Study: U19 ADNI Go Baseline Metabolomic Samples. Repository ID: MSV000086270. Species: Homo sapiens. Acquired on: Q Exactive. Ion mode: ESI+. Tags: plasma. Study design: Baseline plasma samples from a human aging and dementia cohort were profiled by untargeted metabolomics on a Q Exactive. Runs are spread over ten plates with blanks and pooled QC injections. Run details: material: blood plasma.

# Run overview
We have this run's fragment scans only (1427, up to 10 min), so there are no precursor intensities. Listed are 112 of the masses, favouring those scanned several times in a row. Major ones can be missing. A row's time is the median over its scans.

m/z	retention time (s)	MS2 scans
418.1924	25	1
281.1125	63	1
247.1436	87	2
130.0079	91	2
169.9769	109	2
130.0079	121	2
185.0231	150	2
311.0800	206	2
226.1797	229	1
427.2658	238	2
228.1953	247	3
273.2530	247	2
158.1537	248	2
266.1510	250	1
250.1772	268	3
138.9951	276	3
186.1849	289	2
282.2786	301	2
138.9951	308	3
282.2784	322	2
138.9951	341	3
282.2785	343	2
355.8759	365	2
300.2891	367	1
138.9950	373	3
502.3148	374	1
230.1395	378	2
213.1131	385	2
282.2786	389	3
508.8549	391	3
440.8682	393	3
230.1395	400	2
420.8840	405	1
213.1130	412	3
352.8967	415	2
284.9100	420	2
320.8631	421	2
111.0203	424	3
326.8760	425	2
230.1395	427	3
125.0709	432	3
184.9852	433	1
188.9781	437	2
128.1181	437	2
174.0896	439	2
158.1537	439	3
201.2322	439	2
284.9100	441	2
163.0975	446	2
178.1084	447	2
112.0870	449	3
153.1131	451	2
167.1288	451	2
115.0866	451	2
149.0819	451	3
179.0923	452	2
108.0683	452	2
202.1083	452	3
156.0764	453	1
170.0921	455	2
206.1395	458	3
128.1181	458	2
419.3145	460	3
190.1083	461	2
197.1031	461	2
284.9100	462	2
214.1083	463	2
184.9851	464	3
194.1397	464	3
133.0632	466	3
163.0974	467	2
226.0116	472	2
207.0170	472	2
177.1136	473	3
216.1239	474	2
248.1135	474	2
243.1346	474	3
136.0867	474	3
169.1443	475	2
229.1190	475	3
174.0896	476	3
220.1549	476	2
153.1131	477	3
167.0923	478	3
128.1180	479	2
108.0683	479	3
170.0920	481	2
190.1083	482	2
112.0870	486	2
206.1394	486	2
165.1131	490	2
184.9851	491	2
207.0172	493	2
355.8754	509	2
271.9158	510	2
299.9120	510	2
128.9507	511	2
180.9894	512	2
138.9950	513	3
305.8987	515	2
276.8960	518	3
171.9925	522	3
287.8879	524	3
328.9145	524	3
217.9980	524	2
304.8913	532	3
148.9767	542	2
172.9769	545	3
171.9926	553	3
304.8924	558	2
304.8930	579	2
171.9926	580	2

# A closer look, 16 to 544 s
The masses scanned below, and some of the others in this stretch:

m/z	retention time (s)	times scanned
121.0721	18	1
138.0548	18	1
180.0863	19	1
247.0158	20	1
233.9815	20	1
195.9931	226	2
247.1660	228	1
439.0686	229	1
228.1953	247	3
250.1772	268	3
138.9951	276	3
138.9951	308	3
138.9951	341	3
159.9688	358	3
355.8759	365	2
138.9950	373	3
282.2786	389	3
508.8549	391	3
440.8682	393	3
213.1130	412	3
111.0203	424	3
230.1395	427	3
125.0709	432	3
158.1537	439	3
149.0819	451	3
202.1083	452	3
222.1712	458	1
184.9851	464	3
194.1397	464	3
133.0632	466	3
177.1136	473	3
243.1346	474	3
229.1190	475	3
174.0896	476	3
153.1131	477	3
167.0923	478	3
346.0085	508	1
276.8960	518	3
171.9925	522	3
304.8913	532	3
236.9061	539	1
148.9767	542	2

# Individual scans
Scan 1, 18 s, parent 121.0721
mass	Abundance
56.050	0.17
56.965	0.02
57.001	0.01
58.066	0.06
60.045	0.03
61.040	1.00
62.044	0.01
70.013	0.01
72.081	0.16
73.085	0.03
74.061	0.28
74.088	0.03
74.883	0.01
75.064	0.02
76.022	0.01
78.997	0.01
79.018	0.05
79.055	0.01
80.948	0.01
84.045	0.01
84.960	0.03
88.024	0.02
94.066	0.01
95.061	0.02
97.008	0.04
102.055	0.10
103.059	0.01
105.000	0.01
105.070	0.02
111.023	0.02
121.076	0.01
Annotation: Ion formula probably C2H9N4O2+. This spectrum alone may not be enough to confirm it. Estimated probability 0.56.

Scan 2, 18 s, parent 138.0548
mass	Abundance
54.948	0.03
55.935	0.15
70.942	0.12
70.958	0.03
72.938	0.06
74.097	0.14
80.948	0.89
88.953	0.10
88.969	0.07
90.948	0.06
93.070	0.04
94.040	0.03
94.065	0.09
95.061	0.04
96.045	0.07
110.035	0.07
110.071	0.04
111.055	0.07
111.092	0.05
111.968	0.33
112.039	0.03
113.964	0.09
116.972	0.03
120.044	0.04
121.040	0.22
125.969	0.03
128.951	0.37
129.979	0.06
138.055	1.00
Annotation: Ion formula probably C7H8NO2+.

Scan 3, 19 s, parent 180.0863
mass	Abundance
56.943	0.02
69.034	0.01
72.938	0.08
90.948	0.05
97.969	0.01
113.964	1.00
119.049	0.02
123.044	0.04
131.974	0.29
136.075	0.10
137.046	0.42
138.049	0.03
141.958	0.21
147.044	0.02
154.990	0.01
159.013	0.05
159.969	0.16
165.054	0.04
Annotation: Likely inorganic or metal-containing ion. This scan alone may not settle the call. Estimated probability 0.78.

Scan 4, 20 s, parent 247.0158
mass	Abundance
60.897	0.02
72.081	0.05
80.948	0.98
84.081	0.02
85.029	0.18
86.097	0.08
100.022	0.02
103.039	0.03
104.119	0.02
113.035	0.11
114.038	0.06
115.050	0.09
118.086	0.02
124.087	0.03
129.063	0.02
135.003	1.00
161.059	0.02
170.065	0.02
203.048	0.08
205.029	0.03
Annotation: Unknown.

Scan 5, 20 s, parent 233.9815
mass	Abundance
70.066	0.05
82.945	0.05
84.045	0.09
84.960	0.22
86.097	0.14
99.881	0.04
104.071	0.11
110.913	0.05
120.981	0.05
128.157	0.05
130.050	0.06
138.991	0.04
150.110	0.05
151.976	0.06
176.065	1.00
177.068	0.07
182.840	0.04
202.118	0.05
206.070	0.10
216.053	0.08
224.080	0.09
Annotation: Unknown.

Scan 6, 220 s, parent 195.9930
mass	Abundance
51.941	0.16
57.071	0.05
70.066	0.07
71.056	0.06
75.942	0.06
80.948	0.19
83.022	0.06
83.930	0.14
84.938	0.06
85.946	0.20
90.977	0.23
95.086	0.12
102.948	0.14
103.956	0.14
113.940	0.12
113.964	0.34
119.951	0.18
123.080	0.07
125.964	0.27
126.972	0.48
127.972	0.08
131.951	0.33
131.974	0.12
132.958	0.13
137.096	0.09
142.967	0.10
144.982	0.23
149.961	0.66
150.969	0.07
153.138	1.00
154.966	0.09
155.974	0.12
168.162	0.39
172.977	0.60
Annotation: Likely inorganic or metal-containing ion. Estimated probability 0.80.

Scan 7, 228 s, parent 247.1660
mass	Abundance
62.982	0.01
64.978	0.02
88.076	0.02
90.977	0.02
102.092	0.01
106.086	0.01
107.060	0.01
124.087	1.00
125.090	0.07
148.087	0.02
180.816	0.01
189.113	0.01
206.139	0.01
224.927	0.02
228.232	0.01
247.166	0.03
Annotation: The ion is C12H19N6+. This scan alone may not settle the call. Estimated probability 0.95.
Peak assignments:
  m/z 124.087 C6H10N3+
  m/z 247.166 C12H19N6+ precursor

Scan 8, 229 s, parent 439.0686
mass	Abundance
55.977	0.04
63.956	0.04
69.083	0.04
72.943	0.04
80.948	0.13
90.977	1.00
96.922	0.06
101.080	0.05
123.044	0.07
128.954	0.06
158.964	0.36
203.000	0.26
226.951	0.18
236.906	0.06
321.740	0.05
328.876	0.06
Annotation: Likely inorganic or metal-containing ion. Estimated probability 0.65.

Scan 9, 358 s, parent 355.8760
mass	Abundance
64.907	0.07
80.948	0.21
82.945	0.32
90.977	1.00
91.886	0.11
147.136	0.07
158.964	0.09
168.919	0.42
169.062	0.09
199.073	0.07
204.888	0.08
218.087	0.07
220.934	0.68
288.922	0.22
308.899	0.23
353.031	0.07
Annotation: Likely inorganic or metal-containing ion. Estimated probability 0.80.

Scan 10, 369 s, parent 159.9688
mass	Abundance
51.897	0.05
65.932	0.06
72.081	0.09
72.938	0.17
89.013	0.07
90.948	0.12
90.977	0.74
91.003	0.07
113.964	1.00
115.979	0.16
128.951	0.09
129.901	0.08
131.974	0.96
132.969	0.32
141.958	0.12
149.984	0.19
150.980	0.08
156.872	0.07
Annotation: Likely inorganic or metal-containing ion. Estimated probability 0.80.

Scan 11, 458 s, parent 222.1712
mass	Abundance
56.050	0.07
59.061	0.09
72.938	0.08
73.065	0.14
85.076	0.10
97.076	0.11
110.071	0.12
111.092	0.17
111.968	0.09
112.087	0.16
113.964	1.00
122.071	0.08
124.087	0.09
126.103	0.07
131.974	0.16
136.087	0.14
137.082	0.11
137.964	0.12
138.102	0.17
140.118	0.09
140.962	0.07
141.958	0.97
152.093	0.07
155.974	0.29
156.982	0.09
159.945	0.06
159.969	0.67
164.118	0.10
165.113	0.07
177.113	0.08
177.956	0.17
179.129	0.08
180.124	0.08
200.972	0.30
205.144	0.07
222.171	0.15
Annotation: Ion formula probably C11H20N5+. This spectrum alone may not be enough to confirm it. Some main peaks are unassigned, so the spectrum may be mixed.

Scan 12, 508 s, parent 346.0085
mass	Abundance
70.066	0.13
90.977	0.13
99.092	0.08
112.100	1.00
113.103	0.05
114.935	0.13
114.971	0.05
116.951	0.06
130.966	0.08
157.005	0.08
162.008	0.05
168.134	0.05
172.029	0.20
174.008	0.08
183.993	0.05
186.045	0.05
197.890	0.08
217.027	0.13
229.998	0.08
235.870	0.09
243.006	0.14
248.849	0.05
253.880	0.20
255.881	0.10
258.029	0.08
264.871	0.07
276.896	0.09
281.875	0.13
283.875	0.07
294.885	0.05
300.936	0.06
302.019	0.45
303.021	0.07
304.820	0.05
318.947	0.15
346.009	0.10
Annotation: Likely iron adduct ion: FeC10H14N2O8+. This scan alone may not settle the call. Estimated probability 0.70.

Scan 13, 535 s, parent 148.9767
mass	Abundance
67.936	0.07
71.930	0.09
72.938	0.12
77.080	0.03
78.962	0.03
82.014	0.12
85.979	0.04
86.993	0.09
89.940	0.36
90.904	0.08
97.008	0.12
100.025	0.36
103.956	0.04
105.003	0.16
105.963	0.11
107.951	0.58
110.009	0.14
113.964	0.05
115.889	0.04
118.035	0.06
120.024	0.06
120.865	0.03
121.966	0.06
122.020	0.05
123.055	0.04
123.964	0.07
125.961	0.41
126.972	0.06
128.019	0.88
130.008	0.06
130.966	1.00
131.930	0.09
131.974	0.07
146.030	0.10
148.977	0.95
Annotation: Likely inorganic or metal-containing ion. Estimated probability 0.80.

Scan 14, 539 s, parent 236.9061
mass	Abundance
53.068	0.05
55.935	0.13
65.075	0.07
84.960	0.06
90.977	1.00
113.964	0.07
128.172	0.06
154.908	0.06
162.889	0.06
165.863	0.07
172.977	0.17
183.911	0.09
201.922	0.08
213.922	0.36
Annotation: Likely inorganic or metal-containing ion. Estimated probability 0.80.

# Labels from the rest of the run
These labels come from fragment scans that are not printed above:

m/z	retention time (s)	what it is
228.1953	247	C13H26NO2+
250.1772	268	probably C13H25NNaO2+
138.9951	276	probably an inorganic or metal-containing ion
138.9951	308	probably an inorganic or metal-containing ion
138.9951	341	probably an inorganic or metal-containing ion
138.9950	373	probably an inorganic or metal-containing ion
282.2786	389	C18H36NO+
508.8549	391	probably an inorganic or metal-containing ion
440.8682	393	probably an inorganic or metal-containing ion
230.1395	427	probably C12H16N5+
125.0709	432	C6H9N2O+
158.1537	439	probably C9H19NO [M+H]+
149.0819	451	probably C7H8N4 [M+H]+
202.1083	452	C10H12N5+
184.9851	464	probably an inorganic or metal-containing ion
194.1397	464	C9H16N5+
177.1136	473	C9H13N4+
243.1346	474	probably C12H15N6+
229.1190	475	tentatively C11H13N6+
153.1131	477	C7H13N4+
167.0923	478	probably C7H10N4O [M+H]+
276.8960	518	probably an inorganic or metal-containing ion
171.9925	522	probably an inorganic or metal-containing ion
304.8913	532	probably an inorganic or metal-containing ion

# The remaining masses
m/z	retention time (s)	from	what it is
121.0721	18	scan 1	tentatively C2H9N4O2+
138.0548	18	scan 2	tentatively C7H8NO2+
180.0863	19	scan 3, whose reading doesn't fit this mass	unlabelled
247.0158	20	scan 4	unlabelled
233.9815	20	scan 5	unlabelled
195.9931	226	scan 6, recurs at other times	probably an inorganic or metal-containing ion (perhaps background, or a peak's tail)
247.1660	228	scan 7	probably C12H19N6+
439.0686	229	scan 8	probably an inorganic or metal-containing ion
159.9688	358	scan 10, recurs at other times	probably an inorganic or metal-containing ion (perhaps background, or a peak's tail)
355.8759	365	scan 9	probably an inorganic or metal-containing ion
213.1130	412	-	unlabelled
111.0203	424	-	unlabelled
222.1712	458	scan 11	tentatively C11H20N5+ (the spectrum may be mixed)
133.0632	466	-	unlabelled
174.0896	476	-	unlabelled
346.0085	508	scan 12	probably an iron adduct ion
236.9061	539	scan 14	probably an inorganic or metal-containing ion
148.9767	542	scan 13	probably an inorganic or metal-containing ion